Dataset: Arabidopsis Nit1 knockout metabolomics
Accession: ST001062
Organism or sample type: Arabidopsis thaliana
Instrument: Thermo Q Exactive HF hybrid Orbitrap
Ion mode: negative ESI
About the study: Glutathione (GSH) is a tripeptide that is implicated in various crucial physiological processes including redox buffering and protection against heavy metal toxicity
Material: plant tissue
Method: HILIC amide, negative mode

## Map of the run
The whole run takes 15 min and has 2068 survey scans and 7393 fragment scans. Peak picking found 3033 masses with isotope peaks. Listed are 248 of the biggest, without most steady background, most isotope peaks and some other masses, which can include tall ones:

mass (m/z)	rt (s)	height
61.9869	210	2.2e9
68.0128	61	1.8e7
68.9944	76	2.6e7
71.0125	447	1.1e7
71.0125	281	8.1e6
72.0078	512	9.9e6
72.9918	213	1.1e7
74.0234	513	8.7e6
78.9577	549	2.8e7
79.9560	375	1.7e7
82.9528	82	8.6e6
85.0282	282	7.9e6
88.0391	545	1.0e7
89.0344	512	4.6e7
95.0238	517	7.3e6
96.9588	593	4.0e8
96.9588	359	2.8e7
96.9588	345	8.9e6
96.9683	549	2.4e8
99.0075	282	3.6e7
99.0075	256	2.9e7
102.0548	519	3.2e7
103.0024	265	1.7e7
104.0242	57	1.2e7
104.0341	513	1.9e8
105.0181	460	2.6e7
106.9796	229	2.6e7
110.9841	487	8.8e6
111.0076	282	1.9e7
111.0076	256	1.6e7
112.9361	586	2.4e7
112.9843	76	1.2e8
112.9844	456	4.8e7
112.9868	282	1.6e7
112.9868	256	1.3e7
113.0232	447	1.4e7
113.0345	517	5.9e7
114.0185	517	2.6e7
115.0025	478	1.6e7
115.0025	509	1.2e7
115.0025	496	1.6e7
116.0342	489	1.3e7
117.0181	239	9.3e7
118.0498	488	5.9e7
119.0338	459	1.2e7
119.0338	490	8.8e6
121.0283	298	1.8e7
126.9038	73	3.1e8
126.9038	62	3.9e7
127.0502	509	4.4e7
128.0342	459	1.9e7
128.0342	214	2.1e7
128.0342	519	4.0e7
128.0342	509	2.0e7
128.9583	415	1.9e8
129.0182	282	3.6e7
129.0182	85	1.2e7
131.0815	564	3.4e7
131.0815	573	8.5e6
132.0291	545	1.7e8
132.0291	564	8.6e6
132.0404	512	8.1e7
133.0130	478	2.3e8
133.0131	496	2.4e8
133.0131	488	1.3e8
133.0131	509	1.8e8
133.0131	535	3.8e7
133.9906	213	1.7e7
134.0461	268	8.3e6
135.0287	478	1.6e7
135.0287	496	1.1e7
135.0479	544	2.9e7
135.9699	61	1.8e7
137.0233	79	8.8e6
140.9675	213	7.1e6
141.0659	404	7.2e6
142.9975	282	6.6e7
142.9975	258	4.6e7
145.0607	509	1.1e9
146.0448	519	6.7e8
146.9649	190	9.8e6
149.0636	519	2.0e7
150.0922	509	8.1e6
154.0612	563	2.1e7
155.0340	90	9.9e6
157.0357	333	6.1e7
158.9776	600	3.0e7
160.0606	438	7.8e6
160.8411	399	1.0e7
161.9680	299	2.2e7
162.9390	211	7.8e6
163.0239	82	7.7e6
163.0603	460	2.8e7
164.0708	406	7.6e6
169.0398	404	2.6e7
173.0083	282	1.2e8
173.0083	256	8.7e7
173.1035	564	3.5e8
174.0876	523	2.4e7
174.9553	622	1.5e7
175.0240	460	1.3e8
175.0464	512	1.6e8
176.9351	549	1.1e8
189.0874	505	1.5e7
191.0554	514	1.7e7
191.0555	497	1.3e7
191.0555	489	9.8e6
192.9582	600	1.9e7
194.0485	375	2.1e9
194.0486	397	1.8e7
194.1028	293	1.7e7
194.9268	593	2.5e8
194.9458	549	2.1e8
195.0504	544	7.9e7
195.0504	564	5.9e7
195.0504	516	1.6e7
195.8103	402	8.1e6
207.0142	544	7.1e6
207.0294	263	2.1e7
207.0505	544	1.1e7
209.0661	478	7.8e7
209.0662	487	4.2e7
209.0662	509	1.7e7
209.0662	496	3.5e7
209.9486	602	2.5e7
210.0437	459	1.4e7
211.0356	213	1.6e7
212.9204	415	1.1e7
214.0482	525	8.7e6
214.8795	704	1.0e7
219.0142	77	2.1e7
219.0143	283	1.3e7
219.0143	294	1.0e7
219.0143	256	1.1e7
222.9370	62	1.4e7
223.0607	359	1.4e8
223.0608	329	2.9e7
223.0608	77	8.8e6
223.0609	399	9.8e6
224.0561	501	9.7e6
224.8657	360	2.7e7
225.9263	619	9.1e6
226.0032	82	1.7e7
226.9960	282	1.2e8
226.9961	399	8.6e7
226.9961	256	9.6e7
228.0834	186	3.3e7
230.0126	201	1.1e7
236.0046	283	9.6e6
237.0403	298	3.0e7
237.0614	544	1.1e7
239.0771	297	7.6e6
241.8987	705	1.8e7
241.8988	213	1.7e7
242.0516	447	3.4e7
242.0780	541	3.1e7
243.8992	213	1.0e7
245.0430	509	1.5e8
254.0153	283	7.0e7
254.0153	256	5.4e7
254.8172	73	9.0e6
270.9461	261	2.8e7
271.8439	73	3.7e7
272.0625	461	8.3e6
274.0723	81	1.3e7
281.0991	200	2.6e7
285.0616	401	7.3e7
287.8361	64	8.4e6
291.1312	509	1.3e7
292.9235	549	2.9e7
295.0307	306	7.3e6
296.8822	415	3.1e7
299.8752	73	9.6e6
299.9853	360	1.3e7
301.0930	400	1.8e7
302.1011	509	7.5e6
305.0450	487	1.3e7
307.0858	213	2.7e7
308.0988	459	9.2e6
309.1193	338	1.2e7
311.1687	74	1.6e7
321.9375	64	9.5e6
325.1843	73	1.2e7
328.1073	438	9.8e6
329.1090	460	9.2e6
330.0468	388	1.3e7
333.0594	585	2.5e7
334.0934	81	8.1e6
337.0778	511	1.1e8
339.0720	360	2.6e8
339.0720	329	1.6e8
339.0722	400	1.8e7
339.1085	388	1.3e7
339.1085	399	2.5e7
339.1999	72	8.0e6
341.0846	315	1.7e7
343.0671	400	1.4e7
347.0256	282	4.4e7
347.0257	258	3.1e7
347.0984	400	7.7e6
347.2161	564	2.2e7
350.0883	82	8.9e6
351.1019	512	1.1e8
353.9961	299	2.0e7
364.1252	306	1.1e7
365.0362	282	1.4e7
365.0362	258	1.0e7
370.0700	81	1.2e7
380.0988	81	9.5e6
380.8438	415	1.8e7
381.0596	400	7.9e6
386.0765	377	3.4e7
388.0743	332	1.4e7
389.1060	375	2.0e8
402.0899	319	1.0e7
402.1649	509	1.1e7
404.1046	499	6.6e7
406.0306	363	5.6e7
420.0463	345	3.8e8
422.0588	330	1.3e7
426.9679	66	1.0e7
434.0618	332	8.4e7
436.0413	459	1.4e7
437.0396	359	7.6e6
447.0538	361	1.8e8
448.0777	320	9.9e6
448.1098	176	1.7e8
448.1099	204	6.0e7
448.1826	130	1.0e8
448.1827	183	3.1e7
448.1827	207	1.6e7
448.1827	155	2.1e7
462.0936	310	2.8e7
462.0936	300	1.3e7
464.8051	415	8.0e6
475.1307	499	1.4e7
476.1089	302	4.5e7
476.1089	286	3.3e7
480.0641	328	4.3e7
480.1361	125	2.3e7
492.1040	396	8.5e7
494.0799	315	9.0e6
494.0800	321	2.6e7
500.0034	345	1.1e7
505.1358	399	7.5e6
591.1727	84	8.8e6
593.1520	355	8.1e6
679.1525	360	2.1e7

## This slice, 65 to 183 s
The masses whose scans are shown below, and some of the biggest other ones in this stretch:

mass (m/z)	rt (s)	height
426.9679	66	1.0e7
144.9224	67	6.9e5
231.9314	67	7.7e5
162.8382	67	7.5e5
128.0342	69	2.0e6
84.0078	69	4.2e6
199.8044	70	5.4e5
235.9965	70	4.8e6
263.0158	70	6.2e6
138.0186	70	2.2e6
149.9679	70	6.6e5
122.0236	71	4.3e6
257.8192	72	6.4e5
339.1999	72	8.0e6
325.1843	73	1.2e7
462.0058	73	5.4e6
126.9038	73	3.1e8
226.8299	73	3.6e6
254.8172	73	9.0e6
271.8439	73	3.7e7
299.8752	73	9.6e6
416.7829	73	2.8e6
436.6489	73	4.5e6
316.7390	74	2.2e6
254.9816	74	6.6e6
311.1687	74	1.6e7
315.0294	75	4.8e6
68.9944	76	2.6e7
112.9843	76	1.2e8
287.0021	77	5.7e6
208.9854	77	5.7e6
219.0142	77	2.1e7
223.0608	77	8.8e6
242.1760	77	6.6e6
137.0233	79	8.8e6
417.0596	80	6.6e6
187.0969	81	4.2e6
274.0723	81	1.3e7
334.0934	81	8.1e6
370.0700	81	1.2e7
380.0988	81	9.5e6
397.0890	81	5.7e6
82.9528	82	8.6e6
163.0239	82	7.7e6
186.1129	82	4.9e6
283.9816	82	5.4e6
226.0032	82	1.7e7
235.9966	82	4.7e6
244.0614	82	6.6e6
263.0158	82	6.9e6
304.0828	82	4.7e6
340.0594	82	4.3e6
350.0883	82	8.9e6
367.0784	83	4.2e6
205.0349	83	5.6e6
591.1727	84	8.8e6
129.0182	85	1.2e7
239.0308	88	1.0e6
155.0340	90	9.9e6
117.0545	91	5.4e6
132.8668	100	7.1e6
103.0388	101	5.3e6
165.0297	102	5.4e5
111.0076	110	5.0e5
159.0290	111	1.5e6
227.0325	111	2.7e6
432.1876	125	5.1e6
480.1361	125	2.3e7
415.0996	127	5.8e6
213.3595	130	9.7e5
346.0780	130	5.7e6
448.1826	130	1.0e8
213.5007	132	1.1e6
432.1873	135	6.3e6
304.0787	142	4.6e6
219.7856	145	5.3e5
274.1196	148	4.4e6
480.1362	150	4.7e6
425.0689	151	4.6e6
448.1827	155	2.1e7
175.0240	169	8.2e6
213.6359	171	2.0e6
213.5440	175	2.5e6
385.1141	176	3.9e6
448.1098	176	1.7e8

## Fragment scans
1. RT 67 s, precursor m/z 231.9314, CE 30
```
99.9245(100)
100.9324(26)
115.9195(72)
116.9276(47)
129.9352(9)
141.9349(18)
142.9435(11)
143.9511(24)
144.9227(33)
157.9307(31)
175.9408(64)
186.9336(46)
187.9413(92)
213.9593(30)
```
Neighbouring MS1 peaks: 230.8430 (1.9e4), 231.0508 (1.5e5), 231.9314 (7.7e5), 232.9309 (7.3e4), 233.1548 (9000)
Reads as inorganic or metal-containing ion. Confidence 0.80.

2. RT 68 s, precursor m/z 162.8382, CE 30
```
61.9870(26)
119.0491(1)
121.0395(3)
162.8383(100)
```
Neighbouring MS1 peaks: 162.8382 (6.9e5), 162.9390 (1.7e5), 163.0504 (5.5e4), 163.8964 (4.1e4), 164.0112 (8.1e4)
Reads as inorganic or metal-containing ion. This scan alone may not settle the call. Confidence 0.78.

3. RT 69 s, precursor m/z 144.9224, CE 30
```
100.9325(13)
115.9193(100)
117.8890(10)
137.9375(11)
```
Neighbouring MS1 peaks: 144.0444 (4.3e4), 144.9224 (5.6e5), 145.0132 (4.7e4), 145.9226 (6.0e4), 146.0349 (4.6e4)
Reads as inorganic or metal-containing ion. Confidence 0.80.

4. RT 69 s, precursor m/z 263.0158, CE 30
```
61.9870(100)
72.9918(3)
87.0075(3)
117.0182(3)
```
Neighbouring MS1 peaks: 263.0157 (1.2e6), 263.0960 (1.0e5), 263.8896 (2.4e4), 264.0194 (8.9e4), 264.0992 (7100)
Reads as inorganic or metal-containing ion. This scan alone may not settle the call. Confidence 0.78.

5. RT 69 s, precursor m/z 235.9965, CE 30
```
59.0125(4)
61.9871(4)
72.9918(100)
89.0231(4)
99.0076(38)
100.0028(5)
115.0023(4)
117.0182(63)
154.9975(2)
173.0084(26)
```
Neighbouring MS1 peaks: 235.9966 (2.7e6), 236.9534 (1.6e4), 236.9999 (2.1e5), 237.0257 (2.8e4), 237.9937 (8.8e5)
Ion formula probably C7H7ClNO6-. Confidence 0.66.
Peak assignments: m/z 173.0084 C6H5O6- loss of CH2ClN | m/z 117.0182 C4H5O4- loss of C3H2ClNO2 | m/z 100.0028 C3H2NO3- loss of C4H5ClO3 | m/z 99.0076 C4H3O3- loss of C3H4ClNO3 | m/z 89.0231 C3H5O3- loss of C4H2ClNO3 | m/z 72.9918 C2HO3- loss of C5H6ClNO3

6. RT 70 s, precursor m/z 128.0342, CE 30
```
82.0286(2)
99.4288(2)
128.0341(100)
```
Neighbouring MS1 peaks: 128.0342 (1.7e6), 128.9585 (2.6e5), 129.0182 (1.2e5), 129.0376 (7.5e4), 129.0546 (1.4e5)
Ion formula C5H6NO3-; adduct and structure open. This scan alone may not settle the call. Confidence 0.93.
Peak assignments: m/z 128.0341 C5H6NO3- precursor | m/z 82.0286 C4H4NO- loss of CH2O2

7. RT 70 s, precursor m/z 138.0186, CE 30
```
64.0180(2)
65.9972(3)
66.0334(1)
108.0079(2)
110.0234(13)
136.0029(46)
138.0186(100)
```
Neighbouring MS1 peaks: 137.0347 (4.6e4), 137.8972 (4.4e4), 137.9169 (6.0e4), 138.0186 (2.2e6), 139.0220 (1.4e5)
C6H4NO3-; most likely C6H5NO3 as [M-H]-. No structure assigned.

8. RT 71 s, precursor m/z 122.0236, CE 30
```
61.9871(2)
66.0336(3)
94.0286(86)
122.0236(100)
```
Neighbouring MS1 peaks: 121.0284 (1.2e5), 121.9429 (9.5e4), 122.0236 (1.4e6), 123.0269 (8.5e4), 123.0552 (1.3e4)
C6H4NO2-; most likely C6H5NO2 as [M-H]-. No structure assigned. Confidence 0.88.
Peak assignments: m/z 122.0236 C6H4NO2- precursor | m/z 94.0286 C5H4NO- loss of CO

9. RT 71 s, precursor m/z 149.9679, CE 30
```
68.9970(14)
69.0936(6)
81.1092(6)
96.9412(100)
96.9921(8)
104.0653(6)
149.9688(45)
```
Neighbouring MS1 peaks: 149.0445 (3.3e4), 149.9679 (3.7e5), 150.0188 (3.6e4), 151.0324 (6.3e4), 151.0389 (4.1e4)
Tentative formulas, best first: C3H4NO2S2-, score 0.69. If right, neutral C3H5NO2S2, [M-H]-. Assuming C3H4NO2S2-: assigned ions: 96.9412 HO2S2-, 68.9970 C3HO2-.

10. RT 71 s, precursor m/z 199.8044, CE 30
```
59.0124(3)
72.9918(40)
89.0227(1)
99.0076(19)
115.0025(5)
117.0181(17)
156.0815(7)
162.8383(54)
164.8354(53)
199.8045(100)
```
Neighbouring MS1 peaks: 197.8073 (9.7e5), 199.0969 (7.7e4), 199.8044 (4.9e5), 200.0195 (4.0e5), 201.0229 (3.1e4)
Reads as inorganic or metal-containing ion. This scan alone may not settle the call. Confidence 0.78.

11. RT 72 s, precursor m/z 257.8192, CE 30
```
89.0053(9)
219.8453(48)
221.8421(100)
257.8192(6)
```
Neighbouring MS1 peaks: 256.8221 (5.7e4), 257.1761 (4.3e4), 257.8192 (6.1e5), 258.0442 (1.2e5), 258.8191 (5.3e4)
Reads as inorganic or metal-containing ion. This scan alone may not settle the call. Confidence 0.78.

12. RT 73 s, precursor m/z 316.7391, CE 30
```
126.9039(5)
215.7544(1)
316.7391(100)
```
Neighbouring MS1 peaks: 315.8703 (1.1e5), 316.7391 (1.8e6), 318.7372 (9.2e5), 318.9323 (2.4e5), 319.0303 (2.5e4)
Reads as inorganic or metal-containing ion. This scan alone may not settle the call. Confidence 0.78.

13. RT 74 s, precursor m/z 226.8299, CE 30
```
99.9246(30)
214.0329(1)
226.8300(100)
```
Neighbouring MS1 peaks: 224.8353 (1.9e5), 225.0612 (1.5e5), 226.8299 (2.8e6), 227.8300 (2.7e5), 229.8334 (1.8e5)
Reads as inorganic or metal-containing ion. This scan alone may not settle the call. Confidence 0.78.

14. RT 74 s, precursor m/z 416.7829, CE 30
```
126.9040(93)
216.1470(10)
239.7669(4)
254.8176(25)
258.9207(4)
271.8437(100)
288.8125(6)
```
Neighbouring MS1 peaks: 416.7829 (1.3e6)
Reads as inorganic or metal-containing ion. Confidence 0.80.

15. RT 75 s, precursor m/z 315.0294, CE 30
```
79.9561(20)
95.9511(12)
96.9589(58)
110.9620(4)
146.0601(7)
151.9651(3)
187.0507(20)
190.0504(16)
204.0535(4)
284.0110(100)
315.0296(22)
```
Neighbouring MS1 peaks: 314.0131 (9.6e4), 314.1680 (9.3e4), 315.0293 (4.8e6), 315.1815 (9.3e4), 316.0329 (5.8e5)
Ion formula probably C11H11N2O7S-. Confidence 0.66.
Peak assignments: m/z 315.0296 C11H11N2O7S- precursor | m/z 190.0504 C10H8NO3- loss of CH3NO4S | m/z 187.0507 C10H7N2O2- loss of CH4O5S | m/z 146.0601 C9H8NO- loss of C2H3NO6S | m/z 96.9589 HO4S-

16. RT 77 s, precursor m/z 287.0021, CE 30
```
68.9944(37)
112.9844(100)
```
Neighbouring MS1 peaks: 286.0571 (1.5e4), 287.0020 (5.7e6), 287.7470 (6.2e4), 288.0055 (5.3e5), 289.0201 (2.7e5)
Tentatively Dehydroascorbic acid, O=C1OC(C(O)CO)C(=O)C1=O (C6H6O6, [M+CF3COO]-). This ion alone may not settle the call. Confidence 0.66.
Peak assignments: m/z 112.9844 C2F3O2- loss of C6H6O6 | m/z 68.9944 CF3-

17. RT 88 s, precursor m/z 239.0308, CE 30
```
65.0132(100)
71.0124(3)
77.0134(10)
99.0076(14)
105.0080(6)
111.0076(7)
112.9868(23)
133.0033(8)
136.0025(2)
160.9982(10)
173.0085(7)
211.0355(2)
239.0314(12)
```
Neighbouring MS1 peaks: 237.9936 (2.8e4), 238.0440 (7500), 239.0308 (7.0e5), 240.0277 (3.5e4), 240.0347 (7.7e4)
C9H7N2O6-; most likely C9H8N2O6 as [M-H]-. No structure assigned. Confidence 0.70.
Peak assignments: m/z 239.0314 C9H7N2O6- precursor | m/z 173.0085 C6H5O6- loss of C3H2N2 | m/z 112.9868 C4HO4- loss of C5H6N2O2 | m/z 111.0076 C5H3O3- loss of C4H4N2O3 | m/z 99.0076 C4H3O3- loss of C5H4N2O3 | m/z 77.0134 C4HN2- loss of C5H6O6 | m/z 65.0132 C3HN2- loss of C6H6O6

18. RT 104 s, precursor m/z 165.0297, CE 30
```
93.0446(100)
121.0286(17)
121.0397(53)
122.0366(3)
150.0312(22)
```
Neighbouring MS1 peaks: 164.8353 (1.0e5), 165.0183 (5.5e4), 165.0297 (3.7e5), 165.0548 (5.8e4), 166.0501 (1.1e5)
Ion formula probably C7H5N2O3-. Confidence 0.65.
Ranked candidates for C7H6N2O3 [M-H]-: 2-oxo-3-pyrazin-2-ylpropanoic acid, O=C(O)C(=O)Cc1cnccn1 (0.27) | 4-(1H-imidazol-5-yl)-2-oxobut-3-enoic acid, O=C(O)C(=O)C=Cc1cnc[nH]1 (0.14) | none of these (0.59)
Peak assignments: m/z 121.0397 C6H5N2O- loss of CO2 | m/z 93.0446 C5H5N2- loss of C2O3

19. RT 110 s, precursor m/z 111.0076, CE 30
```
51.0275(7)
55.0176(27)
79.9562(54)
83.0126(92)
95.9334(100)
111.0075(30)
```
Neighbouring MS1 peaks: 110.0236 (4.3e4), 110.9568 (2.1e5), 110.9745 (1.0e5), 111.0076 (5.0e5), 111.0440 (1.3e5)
Mass differences fit CO to 83.0126. By mass alone: 83.0126 C4H3O2-, 55.0176 C3H3O-. The spectrum may be mixed.

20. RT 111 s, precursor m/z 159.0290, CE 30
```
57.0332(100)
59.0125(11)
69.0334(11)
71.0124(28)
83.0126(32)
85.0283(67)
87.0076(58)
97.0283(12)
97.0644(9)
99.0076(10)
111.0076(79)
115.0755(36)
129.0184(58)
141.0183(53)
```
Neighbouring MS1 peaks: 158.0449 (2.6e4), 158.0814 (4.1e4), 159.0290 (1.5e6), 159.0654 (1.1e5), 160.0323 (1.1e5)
Ion formula probably C6H7O5-. Confidence 0.89.
Peak assignments: m/z 141.0183 C6H5O4- loss of H2O | m/z 129.0184 C5H5O4- loss of CH2O | m/z 111.0076 C5H3O3- loss of CH4O2 | m/z 99.0076 C4H3O3- loss of C2H4O2 | m/z 97.0283 C5H5O2- loss of CH2O3 | m/z 87.0076 C3H3O3- loss of C3H4O2 | m/z 85.0283 C4H5O2- loss of C2H2O3 | m/z 83.0126 C4H3O2- loss of C2H4O3 | m/z 71.0124 C3H3O2- loss of C3H4O3 | m/z 69.0334 C4H5O- loss of C2H2O4 | m/z 59.0125 C2H3O2- loss of C4H4O3 | m/z 57.0332 C3H5O- loss of C3H2O4

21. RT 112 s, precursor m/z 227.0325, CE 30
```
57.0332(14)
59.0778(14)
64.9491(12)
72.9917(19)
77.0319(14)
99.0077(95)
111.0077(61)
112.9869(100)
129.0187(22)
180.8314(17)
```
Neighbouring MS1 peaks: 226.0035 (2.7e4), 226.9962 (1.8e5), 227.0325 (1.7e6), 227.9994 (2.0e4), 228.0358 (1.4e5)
C7H12ClO6-; most likely C7H12O6 as [M+Cl]-. No structure assigned. This ion alone may not settle the call. Confidence 0.91.
Peak assignments: m/z 129.0187 C5H5O4- | m/z 112.9869 C4HO4- | m/z 111.0077 C5H3O3- | m/z 99.0077 C4H3O3- | m/z 72.9917 C2HO3- loss of C5H11ClO3 | m/z 57.0332 C3H5O- loss of C4H7ClO5

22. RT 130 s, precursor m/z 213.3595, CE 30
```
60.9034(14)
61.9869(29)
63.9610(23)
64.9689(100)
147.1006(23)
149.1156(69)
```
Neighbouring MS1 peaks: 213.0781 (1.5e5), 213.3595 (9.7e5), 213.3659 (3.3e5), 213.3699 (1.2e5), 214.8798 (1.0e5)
Reads as inorganic or metal-containing ion. This scan alone may not settle the call. Confidence 0.77.

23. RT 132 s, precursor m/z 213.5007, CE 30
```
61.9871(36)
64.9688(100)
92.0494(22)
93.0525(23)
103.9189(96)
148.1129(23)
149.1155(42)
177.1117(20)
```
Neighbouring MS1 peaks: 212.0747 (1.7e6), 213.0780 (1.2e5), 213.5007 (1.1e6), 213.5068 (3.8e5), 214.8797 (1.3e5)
Not annotated.

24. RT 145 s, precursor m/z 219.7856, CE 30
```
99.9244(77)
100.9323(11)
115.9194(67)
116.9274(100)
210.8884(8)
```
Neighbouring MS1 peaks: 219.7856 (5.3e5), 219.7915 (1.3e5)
Reads as inorganic or metal-containing ion. Confidence 0.65.

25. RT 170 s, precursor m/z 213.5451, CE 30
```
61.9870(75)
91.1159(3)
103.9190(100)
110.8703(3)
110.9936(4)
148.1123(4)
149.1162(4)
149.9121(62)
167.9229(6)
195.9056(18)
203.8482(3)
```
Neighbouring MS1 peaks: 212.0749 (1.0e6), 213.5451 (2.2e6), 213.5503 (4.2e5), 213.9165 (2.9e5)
Reads as inorganic or metal-containing ion. Confidence 0.80.

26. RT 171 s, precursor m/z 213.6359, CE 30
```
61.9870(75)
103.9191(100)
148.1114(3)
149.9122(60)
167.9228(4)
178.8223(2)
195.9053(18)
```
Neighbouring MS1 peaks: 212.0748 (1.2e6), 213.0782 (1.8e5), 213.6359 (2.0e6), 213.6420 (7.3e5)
Reads as inorganic or metal-containing ion. Confidence 0.80.

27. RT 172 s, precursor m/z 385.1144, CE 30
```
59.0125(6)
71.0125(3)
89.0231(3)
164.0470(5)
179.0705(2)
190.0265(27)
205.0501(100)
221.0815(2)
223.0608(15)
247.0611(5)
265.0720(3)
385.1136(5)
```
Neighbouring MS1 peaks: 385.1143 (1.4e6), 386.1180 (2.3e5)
C17H21O10-; most likely C17H22O10 as [M-H]-. No structure assigned. Confidence 1.00. Likely class: Cinnamic acids and derivatives.
Ranked candidates for C17H22O10 [M-H]-: Sinapoylhexoside, COc1cc(C=CC(=O)OC2OC(CO)C(O)C(O)C2O)cc(OC)c1O (0.22) | COc1cc(C=CC(=O)OC2C(O)OC(CO)C(O)C2O)cc(OC)c1O (in silico) (0.12) | COc1cc(C=CC(=O)OC2C(O)C(O)OC(CO)C2O)cc(OC)c1O (0.04) | COc1cc(C=CC(=O)OCC2OC(O)C(O)C(O)C2O)cc(OC)c1O (0.03) | none of these (0.59)
Peak assignments: m/z 385.1136 C17H21O10- precursor | m/z 205.0501 C11H9O4- loss of C6H12O6 | m/z 190.0265 C10H6O4-• | m/z 59.0125 C2H3O2-

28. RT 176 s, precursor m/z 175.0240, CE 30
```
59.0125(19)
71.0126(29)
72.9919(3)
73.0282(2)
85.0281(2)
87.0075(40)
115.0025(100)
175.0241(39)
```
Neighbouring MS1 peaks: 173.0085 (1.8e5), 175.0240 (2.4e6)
Ascorbic acid, C6H8O6, [M-H]-, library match (level 2). SMILES O=C1OC(C(O)CO)C(O)=C1O Could also be OCC(O)c1oc(O)c(O)c1O.
Peak assignments: m/z 175.0241 C6H7O6- precursor | m/z 115.0025 C4H3O4- loss of C2H4O2 | m/z 87.0075 C3H3O3- loss of C3H4O3 | m/z 85.0281 C4H5O2- loss of C2H2O4 | m/z 73.0282 C3H5O2- loss of C3H2O4 | m/z 72.9919 C2HO3- loss of C4H6O3 | m/z 71.0126 C3H3O2- loss of C3H4O4 | m/z 59.0125 C2H3O2- loss of C4H4O4

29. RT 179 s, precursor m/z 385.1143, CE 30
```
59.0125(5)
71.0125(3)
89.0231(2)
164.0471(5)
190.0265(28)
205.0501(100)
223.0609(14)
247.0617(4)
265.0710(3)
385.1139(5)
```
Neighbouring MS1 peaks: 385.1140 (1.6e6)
C17H21O10-; most likely C17H22O10 as [M-H]-. No structure assigned. Confidence 1.00. Likely class: Cinnamic acids and derivatives.
Ranked candidates for C17H22O10 [M-H]-: Sinapoylhexoside, COc1cc(C=CC(=O)OC2OC(CO)C(O)C(O)C2O)cc(OC)c1O (0.22) | COc1cc(C=CC(=O)OC2C(O)OC(CO)C(O)C2O)cc(OC)c1O (in silico) (0.12) | COc1cc(C=CC(=O)OC2C(O)C(O)OC(CO)C2O)cc(OC)c1O (0.04) | COc1cc(C=CC(=O)OCC2OC(O)C(O)C(O)C2O)cc(OC)c1O (0.03) | none of these (0.59)
Peak assignments: m/z 385.1139 C17H21O10- precursor | m/z 205.0501 C11H9O4- loss of C6H12O6 | m/z 190.0265 C10H6O4-• | m/z 59.0125 C2H3O2-

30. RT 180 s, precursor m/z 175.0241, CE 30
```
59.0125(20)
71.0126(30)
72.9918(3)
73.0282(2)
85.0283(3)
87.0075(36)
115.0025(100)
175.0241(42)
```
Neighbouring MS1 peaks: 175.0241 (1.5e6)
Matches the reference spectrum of Ascorbic acid. Formula C6H8O6, ion [M-H]-, structure O=C1OC(C(O)CO)C(O)=C1O. Could also be OCC(O)c1oc(O)c(O)c1O.
Peak assignments: m/z 175.0241 C6H7O6- precursor | m/z 115.0025 C4H3O4- loss of C2H4O2 | m/z 87.0075 C3H3O3- loss of C3H4O3 | m/z 85.0283 C4H5O2- loss of C2H2O4 | m/z 73.0282 C3H5O2- loss of C3H2O4 | m/z 72.9918 C2HO3- loss of C4H6O3 | m/z 71.0126 C3H3O2- loss of C3H4O4 | m/z 59.0125 C2H3O2- loss of C4H4O4

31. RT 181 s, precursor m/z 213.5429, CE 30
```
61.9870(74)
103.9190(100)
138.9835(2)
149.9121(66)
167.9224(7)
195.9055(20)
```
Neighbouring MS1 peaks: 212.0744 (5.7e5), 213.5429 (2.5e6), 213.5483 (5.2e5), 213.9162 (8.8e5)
Reads as inorganic or metal-containing ion. Confidence 0.65.

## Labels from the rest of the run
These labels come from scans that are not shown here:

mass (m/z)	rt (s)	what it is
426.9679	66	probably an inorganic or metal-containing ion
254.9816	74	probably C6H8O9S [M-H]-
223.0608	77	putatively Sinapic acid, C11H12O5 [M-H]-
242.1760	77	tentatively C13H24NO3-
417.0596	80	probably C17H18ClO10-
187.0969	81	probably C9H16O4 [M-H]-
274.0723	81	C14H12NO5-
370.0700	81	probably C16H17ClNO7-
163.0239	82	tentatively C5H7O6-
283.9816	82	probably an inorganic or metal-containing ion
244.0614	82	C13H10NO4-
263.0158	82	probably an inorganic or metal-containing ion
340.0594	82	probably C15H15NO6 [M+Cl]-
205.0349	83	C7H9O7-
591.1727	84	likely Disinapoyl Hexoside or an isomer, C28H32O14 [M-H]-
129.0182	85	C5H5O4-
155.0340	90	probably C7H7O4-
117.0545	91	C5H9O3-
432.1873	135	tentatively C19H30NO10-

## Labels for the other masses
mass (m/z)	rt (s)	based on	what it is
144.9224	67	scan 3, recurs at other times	probably an inorganic or metal-containing ion (perhaps background, or a peak's tail)
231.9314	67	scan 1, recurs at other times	probably an inorganic or metal-containing ion (perhaps background, or a peak's tail)
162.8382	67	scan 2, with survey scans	probably an isotope peak of 160.8411
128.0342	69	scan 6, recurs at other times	probably C5H6NO3- (perhaps background, or a peak's tail)
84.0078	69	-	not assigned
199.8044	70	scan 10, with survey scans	probably an isotope peak of 197.8074
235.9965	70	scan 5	tentatively C7H7ClNO6-
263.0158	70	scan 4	probably an inorganic or metal-containing ion
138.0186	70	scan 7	probably C6H5NO3 [M-H]-
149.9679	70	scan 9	not assigned
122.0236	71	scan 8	probably C6H5NO2 [M-H]-
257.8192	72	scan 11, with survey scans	probably an isotope peak of 255.8222
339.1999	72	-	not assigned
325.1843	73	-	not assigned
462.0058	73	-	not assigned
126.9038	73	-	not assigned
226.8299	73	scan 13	probably an inorganic or metal-containing ion
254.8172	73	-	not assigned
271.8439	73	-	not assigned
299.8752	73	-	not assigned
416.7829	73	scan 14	probably an inorganic or metal-containing ion
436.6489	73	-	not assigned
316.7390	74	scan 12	probably an inorganic or metal-containing ion
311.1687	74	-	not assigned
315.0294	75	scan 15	tentatively C11H11N2O7S-
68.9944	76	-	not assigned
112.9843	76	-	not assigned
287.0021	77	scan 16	tentatively Dehydroascorbic acid, C6H6O6 [M+CF3COO]-
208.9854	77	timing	probably [M+Cl]- of the molecule that gives 287.0021 (tentatively Dehydroascorbic acid)
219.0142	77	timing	probably [M+HCOO]- of the molecule that gives 287.0021 (tentatively Dehydroascorbic acid)
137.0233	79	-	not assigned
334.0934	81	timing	probably [M-H]- of the molecule that gives 370.0700 (C16H17NO7)
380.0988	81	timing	probably [M+HCOO]- of the molecule that gives 370.0700 (C16H17NO7)
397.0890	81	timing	probably [M+NO3]- of the molecule that gives 370.0700 (C16H17NO7)
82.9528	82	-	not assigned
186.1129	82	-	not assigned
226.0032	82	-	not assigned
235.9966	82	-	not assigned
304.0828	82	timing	probably [M-H]- of the molecule that gives 340.0594 (C15H15NO6)
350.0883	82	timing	probably [M+HCOO]- of the molecule that gives 340.0594 (C15H15NO6)
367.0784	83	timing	probably [M+NO3]- of the molecule that gives 340.0594 (C15H15NO6)
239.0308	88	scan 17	probably C9H8N2O6 [M-H]-
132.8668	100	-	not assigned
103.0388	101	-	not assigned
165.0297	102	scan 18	tentatively C7H5N2O3-
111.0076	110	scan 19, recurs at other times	not assigned (perhaps background, or a peak's tail)
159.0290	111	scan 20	tentatively C6H7O5-
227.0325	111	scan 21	probably C7H12O6 [M+Cl]-
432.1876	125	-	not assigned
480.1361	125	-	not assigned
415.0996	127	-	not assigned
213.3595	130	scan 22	probably an inorganic or metal-containing ion
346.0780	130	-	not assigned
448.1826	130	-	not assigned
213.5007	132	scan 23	not assigned
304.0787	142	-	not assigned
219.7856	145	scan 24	probably an inorganic or metal-containing ion
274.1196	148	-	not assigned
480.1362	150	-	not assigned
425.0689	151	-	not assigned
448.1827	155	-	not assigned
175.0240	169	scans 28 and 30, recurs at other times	putatively Ascorbic acid or an isomer, C6H8O6 [M-H]- (perhaps background, or a peak's tail)
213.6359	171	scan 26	probably an inorganic or metal-containing ion
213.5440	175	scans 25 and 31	probably an inorganic or metal-containing ion
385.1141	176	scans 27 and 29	probably C17H22O10 [M-H]-
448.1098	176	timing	probably [M+NO3]- of the molecule that gives 385.1141 (C17H22O10)

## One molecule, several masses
- At 77 s, 3 masses probably come from one molecule, tentatively Dehydroascorbic acid (C6H6O6): 287.0021 [M+CF3COO]-, 219.0142 [M+HCOO]- and 208.9854 [M+Cl]-.
- At 81 s, 4 masses probably come from one molecule, C16H17NO7: 370.0700 [M+Cl]-, 334.0934 [M-H]-, 380.0988 [M+HCOO]- and 397.0890 [M+NO3]-.
- At 82 s, 4 masses probably come from one molecule, C15H15NO6: 340.0594 [M+Cl]-, 304.0828 [M-H]-, 350.0883 [M+HCOO]- and 367.0784 [M+NO3]-.
- At 176 s, 2 masses probably come from one molecule, C17H22O10: 385.1141 [M-H]- and 448.1098 [M+NO3]-.